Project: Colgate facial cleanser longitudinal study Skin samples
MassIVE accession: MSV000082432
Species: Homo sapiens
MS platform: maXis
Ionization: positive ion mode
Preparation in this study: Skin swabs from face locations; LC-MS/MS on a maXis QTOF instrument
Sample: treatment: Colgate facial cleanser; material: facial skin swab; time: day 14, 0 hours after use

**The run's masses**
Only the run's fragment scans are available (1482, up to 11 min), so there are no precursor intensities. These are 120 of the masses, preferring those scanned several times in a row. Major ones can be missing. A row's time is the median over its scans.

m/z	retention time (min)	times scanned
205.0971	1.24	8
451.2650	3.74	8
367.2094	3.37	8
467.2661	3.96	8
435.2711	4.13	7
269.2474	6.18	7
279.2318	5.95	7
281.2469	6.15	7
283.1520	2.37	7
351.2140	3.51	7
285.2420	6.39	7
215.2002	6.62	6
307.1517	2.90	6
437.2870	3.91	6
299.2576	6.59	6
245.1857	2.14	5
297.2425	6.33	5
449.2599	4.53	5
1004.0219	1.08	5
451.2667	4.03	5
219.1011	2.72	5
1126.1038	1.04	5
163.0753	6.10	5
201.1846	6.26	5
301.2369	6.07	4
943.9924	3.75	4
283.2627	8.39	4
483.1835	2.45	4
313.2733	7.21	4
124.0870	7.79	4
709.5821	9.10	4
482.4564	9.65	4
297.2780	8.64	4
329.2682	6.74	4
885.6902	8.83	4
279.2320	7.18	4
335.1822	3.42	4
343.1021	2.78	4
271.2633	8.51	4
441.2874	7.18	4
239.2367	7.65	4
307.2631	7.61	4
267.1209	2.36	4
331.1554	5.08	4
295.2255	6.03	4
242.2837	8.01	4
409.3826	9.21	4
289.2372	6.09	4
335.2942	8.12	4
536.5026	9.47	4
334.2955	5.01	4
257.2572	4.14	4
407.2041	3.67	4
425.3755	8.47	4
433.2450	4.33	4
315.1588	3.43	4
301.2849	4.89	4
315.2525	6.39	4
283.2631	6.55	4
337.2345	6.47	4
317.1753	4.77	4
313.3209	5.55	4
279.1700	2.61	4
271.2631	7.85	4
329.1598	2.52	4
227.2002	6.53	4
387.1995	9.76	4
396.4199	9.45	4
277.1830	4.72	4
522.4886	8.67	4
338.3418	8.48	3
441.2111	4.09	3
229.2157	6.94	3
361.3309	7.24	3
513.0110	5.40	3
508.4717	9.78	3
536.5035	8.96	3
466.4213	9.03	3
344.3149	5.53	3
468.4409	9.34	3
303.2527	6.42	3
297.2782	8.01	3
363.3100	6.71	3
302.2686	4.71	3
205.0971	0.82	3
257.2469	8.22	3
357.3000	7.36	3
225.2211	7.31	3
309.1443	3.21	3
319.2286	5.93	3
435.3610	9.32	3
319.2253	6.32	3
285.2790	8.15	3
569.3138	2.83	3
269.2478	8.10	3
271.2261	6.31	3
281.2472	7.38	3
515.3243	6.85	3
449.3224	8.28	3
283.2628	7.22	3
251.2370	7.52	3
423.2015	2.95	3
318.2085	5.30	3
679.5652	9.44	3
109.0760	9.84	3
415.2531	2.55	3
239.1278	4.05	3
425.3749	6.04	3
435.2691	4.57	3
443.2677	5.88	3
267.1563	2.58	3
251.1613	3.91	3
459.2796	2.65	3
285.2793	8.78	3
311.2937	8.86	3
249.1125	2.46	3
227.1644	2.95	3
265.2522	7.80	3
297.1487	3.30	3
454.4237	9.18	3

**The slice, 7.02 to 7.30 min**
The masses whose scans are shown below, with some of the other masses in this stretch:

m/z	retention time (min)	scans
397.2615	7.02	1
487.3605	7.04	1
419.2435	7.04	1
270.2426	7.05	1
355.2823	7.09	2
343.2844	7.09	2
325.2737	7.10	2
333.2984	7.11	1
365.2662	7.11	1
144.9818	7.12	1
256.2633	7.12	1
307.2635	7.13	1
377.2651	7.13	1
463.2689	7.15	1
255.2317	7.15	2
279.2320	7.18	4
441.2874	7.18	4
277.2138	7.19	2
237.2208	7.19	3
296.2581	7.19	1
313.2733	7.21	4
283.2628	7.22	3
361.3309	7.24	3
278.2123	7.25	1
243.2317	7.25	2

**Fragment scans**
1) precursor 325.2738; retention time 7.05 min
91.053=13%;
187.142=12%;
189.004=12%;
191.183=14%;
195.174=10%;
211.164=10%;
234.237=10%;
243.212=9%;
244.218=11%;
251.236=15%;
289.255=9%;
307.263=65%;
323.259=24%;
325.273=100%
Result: Best ion formula, uncertain: C20H37O3+.

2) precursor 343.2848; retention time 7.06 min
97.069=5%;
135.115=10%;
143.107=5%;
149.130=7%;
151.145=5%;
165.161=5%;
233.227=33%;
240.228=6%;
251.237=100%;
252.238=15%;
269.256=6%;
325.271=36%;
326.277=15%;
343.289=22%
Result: Probably MG 17:1, C20H38O4, as [M+H]+. A better scan would help confirm this.
Peak assignments: 325.271: C20H37O3+ | 251.237: C17H31O+ | 233.227: C17H29+ | 143.107: C8H15O2+

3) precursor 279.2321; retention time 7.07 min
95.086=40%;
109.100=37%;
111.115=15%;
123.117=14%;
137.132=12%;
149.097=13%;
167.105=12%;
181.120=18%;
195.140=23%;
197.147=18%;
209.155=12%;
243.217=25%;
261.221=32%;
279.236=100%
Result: Losses from the precursor: H2O to 261.221. Formula candidates: C18H31O2+, score 0.93. Assuming C18H31O2+: fragment formulas: 261.221 C18H29O+, 167.105 C10H15O2+, 149.097 C10H13O+, 137.132 C10H17+, 123.117 C9H15+, 109.100 C8H13+, 95.086 C7H11+.

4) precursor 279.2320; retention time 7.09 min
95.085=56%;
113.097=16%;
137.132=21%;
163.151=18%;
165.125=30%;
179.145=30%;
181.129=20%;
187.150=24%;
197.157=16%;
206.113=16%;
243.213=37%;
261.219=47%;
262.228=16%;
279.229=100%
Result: The ion is C18H31O2+.

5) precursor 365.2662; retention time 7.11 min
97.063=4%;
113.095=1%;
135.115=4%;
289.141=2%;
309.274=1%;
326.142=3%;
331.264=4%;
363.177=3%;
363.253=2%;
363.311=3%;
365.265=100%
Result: Elutes with scan 2, and together they fit one molecule, C20H38O4, as [M+H]+ there and [M+Na]+ here. That would make the ion C20H38NaO4+.

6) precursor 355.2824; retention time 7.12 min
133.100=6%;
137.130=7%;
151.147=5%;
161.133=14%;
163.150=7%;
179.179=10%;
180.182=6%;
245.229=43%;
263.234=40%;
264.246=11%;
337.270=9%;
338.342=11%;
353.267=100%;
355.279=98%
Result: The ion is C19H40NaO4+. This ion alone may not settle the call.

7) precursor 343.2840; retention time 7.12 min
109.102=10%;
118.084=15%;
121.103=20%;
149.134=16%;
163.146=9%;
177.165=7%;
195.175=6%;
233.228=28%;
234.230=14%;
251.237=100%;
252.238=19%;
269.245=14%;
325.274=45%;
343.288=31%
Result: A weak lead: MG 17:1, C20H38O4, [M+H]+. A better scan would help confirm this.
Peak assignments: 325.274: C20H37O3+ | 269.245: C17H33O2+ | 251.237: C17H31O+ | 233.228: C17H29+ | 195.175: C13H23O+ | 177.165: C13H21+ | 109.102: C8H13+

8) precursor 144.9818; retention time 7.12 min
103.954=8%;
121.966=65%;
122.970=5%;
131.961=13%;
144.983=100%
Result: Best ion formula, uncertain: C5H2N2NaS+. A better scan would help confirm this.

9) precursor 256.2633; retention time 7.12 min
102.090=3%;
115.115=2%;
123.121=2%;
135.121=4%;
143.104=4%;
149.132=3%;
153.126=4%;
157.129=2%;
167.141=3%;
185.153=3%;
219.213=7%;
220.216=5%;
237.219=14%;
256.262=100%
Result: Best ion formula, uncertain: C16H34NO+.

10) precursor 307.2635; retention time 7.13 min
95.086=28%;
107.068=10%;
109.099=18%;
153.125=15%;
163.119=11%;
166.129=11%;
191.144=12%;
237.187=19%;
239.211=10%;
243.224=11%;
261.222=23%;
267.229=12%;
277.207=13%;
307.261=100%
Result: C20H35O2+; most likely C20H34O2 as [M+H]+. No structure assigned.

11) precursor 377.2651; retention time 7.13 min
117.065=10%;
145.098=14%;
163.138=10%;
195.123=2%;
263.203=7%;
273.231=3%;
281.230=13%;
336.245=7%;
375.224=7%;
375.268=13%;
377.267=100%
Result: The ion is C21H38NaO4+. This ion alone may not settle the call.

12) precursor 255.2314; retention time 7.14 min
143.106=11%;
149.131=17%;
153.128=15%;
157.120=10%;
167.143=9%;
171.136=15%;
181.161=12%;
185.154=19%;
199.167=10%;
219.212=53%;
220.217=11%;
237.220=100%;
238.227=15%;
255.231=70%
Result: The ion is C16H31O2+.
Peak assignments: 255.231: precursor | 237.220: C16H29O+ | 219.212: C16H27+ | 185.154: C11H21O2+ | 167.143: C11H19O+ | 153.128: C10H17O+ | 143.106: C8H15O2+

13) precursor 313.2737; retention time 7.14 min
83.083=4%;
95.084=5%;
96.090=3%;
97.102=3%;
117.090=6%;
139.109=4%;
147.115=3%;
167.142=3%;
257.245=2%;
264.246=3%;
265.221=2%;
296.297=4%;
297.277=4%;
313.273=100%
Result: Best ion formula, uncertain: C19H37O3+.

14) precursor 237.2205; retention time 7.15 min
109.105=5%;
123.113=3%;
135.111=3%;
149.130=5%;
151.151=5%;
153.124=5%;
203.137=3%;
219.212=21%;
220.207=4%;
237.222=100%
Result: C16H29O+; most likely C16H28O as [M+H]+. No structure assigned.

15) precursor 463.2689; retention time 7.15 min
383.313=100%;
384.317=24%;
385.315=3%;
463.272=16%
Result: Likely 2-[2-(2-pentadecoxyethoxy)ethoxy]ethyl hydrogen sulfate, CCCCCCCCCCCCCCCOCCOCCOCCOS(=O)(=O)O or a close isomer (C21H44O7S, [M+Na]+). Likely class: Organic sulfuric acids and derivatives.
Peak assignments: 463.272: precursor | 383.313: C21H44NaO4+

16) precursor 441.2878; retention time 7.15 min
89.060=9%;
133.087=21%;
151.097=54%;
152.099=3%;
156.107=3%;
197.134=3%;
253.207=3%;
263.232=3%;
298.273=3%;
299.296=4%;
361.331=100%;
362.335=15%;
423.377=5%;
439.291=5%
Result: Appears at about the same time as scan 15, and the two masses fit one molecule, C21H44O7S, as [M+Na]+ there and [M+H]+ here. [M+H]+ of C21H44O7S; a weak lead is 2-[2-(2-pentadecoxyethoxy)ethoxy]ethyl hydrogen sulfate, CCCCCCCCCCCCCCCOCCOCCOCCOS(=O)(=O)O or something close to it.
Peak assignments: 361.331: C21H45O4+ | 151.097: C6H15O4+ | 133.087: C6H13O3+ | 89.060: C4H9O2+

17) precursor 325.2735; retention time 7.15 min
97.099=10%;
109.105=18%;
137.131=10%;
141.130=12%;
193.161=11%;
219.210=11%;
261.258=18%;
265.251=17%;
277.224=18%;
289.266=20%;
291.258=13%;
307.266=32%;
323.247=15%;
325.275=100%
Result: Best ion formula, uncertain: C20H37O3+.

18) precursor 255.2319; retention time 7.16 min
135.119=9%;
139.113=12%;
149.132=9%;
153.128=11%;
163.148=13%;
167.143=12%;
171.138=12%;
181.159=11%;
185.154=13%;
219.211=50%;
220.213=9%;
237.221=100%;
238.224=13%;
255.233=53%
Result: C16H31O2+; most likely C16H30O2 as [M+H]+. No structure assigned.
Peak assignments: 255.233: precursor | 237.221: C16H29O+ | 219.211: C16H27+ | 185.154: C11H21O2+ | 181.159: C12H21O+ | 171.138: C10H19O2+ | 167.143: C11H19O+ | 153.128: C10H17O+

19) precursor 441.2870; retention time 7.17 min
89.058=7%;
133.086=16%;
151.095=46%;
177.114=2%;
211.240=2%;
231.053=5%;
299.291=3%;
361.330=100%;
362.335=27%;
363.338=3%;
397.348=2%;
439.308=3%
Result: Comes out with scan 15, and together they fit one molecule, C21H44O7S, as [M+Na]+ there and [M+H]+ here. [M+H]+ of C21H44O7S; a weak lead is 2-[2-(2-pentadecoxyethoxy)ethoxy]ethyl hydrogen sulfate, CCCCCCCCCCCCCCCOCCOCCOCCOS(=O)(=O)O or something close to it. A better scan would help confirm this.
Peak assignments: 361.330: C21H45O4+ | 231.053: C6H15O7S+ | 133.086: C6H13O3+ | 89.058: C4H9O2+

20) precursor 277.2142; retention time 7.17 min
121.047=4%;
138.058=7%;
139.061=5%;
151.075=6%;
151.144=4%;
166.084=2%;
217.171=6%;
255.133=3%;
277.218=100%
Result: Best ion formula, uncertain: C18H29O2+. A better scan would help confirm this.

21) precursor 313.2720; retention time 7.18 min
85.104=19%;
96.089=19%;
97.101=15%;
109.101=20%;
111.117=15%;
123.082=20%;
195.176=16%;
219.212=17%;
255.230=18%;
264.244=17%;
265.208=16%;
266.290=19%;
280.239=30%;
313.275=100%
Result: Best ion formula, uncertain: C19H37O3+.

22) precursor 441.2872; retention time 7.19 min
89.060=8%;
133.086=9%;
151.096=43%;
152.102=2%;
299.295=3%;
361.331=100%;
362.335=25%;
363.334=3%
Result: Comes out with scan 15, and together they fit one molecule, C21H44O7S, as [M+Na]+ there and [M+H]+ here. [M+H]+ of C21H44O7S; a weak lead is 2-[2-(2-pentadecoxyethoxy)ethoxy]ethyl hydrogen sulfate, CCCCCCCCCCCCCCCOCCOCCOCCOS(=O)(=O)O or something close to it.
Peak assignments: 361.331: C21H45O4+ | 151.096: C6H15O4+ | 133.086: C6H13O3+ | 89.060: C4H9O2+

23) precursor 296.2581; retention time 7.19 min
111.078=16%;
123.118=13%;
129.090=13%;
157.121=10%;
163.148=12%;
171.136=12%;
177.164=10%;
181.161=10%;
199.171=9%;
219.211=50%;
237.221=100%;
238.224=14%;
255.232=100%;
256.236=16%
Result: Best ion formula, uncertain: C18H34NO2+. A better scan would help confirm this.
Peak assignments: 255.232: C16H31O2+ | 237.221: C16H29O+ | 219.211: C16H27+ | 177.164: C13H21+ | 163.148: C12H19+ | 157.121: C9H17O2+ | 129.090: C7H13O2+ | 123.118: C9H15+

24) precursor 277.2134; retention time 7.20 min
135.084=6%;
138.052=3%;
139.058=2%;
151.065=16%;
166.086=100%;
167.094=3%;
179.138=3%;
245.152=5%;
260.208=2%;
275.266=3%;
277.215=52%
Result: Best ion formula, uncertain: C18H29O2+. A better scan would help confirm this. Some main peaks are unassigned, so the spectrum may be mixed.

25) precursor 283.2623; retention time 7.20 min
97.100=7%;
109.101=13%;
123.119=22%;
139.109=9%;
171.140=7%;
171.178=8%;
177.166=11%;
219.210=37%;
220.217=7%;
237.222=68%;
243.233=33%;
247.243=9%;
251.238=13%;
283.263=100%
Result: Probably FA 16:1 ethyl ester, C18H34O2, as [M+H]+.
Peak assignments: 283.263: precursor | 251.238: C17H31O+ | 247.243: C18H31+ | 243.233: C15H31O2+ | 237.222: C16H29O+ | 219.210: C16H27+ | 109.101: C8H13+ | 97.100: C7H13+

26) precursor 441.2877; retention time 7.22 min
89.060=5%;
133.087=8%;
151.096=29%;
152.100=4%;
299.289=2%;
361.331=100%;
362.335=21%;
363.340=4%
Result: Elutes with scan 15, and the two masses fit one molecule, C21H44O7S, as [M+Na]+ there and [M+H]+ here. [M+H]+ of C21H44O7S; a weak lead is 2-[2-(2-pentadecoxyethoxy)ethoxy]ethyl hydrogen sulfate, CCCCCCCCCCCCCCCOCCOCCOCCOS(=O)(=O)O or something close to it.
Peak assignments: 361.331: C21H45O4+ | 151.096: C6H15O4+ | 133.087: C6H13O3+ | 89.060: C4H9O2+

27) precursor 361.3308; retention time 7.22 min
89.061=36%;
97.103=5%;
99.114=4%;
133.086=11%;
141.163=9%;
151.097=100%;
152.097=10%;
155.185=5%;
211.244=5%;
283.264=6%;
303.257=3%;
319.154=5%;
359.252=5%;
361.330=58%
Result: [M+H]+ of C21H44O4; a weak lead is 2-[2-(2-pentadecoxyethoxy)ethoxy]ethanol, CCCCCCCCCCCCCCCOCCOCCOCCO or something close to it. A better scan would help confirm this.
Peak assignments: 361.330: precursor | 283.264: C18H35O2+ | 151.097: C6H15O4+ | 141.163: C10H21+

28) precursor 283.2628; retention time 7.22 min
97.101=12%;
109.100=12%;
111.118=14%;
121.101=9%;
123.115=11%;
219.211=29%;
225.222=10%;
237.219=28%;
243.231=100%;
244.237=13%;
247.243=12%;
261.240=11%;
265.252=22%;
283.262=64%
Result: The ion is C18H35O2+.
Peak assignments: 283.262: precursor | 265.252: C18H33O+ | 247.243: C18H31+ | 243.231: C15H31O2+ | 237.219: C16H29O+ | 225.222: C15H29O+ | 219.211: C16H27+ | 121.101: C9H13+ | 111.118: C8H15+ | 109.100: C8H13+ | 97.101: C7H13+

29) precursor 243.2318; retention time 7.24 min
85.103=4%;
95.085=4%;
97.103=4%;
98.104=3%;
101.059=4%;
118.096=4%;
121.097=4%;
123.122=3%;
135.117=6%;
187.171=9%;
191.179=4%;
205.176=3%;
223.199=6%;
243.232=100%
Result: Best ion formula, uncertain: C15H31O2+.

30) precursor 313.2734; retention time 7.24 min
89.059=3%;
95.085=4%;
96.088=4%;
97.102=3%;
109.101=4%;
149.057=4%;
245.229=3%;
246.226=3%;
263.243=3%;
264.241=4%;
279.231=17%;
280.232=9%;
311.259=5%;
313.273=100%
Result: Best ion formula, uncertain: C19H37O3+.

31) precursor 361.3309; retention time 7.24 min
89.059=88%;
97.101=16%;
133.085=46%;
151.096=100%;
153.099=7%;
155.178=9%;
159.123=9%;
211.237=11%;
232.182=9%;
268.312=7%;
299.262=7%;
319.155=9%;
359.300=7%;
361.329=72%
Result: [M+H]+ of C21H44O4; a weak lead is 2-[2-(2-pentadecoxyethoxy)ethoxy]ethanol, CCCCCCCCCCCCCCCOCCOCCOCCO or something close to it.
Peak assignments: 361.329: precursor | 151.096: C6H15O4+ | 97.101: C7H13+

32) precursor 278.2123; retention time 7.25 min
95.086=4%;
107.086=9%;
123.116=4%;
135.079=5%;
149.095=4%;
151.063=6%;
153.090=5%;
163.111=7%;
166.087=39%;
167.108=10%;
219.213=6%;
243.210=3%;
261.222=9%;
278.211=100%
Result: [M+H]+ of C17H27NO2; best candidate, uncertain: 2-Ethylhexyl 4-(dimethylamino)benzoate, CCCCC(CC)COC(=O)c1ccc(N(C)C)cc1.
Peak assignments: 278.211: precursor | 167.108: C10H15O2+ | 166.087: C9H12NO2+ | 163.111: C11H15O+ | 153.090: C9H13O2+ | 149.095: C10H13O+ | 123.116: C9H15+ | 107.086: C8H11+ | 95.086: C7H11+
Chance of each structure for C17H27NO2 [M+H]+: 2-Ethylhexyl 4-(dimethylamino)benzoate, CCCCC(CC)COC(=O)c1ccc(N(C)C)cc1, p=0.62 | octyl 4-(dimethylamino)benzoate, CCCCCCCCOC(=O)c1ccc(N(C)C)cc1, p=0.04 | none of these, p=0.34

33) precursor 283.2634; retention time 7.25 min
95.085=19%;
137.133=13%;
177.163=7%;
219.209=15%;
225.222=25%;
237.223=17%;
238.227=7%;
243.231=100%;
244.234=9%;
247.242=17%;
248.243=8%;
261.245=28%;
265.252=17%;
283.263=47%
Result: The ion is C18H35O2+.
Peak assignments: 283.263: precursor | 265.252: C18H33O+ | 247.242: C18H31+ | 243.231: C15H31O2+ | 225.222: C15H29O+ | 219.209: C16H27+ | 137.133: C10H17+ | 95.085: C7H11+

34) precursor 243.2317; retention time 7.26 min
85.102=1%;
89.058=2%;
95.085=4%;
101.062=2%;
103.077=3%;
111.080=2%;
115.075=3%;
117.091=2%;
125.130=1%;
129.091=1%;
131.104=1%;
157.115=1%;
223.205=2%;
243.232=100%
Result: The ion is C15H31O2+.

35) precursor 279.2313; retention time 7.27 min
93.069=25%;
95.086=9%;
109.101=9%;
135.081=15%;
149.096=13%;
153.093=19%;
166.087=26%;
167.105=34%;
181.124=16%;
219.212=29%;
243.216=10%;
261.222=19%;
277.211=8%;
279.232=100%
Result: The ion is C18H31O2+.
Peak assignments: 279.232: precursor | 261.222: C18H29O+ | 219.212: C16H27+ | 167.105: C10H15O2+ | 149.096: C10H13O+ | 135.081: C9H11O+ | 109.101: C8H13+ | 95.086: C7H11+ | 93.069: C7H9+

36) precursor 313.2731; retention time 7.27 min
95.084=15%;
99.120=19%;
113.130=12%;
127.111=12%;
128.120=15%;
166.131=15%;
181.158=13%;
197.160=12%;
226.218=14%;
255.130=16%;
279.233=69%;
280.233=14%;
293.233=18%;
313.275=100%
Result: Best ion formula, uncertain: C19H37O3+.

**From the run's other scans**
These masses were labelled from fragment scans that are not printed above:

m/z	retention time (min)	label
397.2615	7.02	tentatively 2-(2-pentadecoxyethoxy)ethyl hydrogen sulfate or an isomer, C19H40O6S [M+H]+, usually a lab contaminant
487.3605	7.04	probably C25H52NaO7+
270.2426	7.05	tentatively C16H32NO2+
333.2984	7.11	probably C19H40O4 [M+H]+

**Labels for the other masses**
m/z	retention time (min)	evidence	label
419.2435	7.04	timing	probably [M+Na]+ of the molecule that gives 397.2615 (C19H40O6S), usually a lab contaminant
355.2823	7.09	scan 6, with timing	probably [M+Na]+ of the molecule that gives 333.2984 (C19H40O4)
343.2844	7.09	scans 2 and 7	likely MG 17:1, C20H38O4 [M+H]+
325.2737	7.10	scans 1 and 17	tentatively C20H37O3+
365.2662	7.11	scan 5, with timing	probably [M+Na]+ of the molecule that gives 343.2844 (likely MG 17:1)
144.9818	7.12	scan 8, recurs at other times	tentatively C5H2N2NaS+ (perhaps background, or a peak's tail)
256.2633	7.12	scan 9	tentatively C16H34NO+
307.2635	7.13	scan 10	probably C20H34O2 [M+H]+
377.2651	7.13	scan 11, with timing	probably C21H38NaO4+, though it may just be [M+2Na-H]+ of the molecule that gives 333.2984 (C19H40O4)
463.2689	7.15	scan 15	likely 2-[2-(2-pentadecoxyethoxy)ethoxy]ethyl hydrogen sulfate or an isomer, C21H44O7S [M+Na]+, usually a lab contaminant
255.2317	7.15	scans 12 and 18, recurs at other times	probably C16H30O2 [M+H]+ (perhaps background, or a peak's tail)
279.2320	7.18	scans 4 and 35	probably C18H31O2+
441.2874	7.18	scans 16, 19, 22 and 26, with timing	probably [M+H]+ of the molecule that gives 463.2689 (C21H44O7S), usually a lab contaminant
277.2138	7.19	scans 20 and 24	tentatively C18H29O2+
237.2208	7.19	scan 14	probably C16H28O [M+H]+
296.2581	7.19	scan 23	tentatively C18H34NO2+
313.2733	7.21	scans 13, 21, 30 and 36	tentatively C19H37O3+
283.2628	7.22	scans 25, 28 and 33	likely FA 16:1 ethyl ester, C18H34O2 [M+H]+
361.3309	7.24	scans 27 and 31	tentatively 2-[2-(2-pentadecoxyethoxy)ethoxy]ethanol or an isomer, C21H44O4 [M+H]+, usually a lab contaminant
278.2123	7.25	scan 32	tentatively 2-Ethylhexyl 4-(dimethylamino)benzoate, C17H27NO2 [M+H]+
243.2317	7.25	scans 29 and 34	tentatively C15H31O2+

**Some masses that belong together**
- At 7.02 min, 2 masses probably come from one molecule, tentatively 2-(2-pentadecoxyethoxy)ethyl hydrogen sulfate or an isomer (C19H40O6S), usually a lab contaminant: 397.2615 [M+H]+ and 419.2435 [M+Na]+.
- At 7.09 min, 2 masses probably come from one molecule, likely MG 17:1 (C20H38O4): 343.2844 [M+H]+ and 365.2662 [M+Na]+.
- At 7.11 min, 2 masses probably come from one molecule, C19H40O4: 333.2984 [M+H]+ and 355.2823 [M+Na]+.
- At 7.15 min, 2 masses probably come from one molecule, likely 2-[2-(2-pentadecoxyethoxy)ethoxy]ethyl hydrogen sulfate or an isomer (C21H44O7S), usually a lab contaminant: 463.2689 [M+Na]+ and 441.2874 [M+H]+.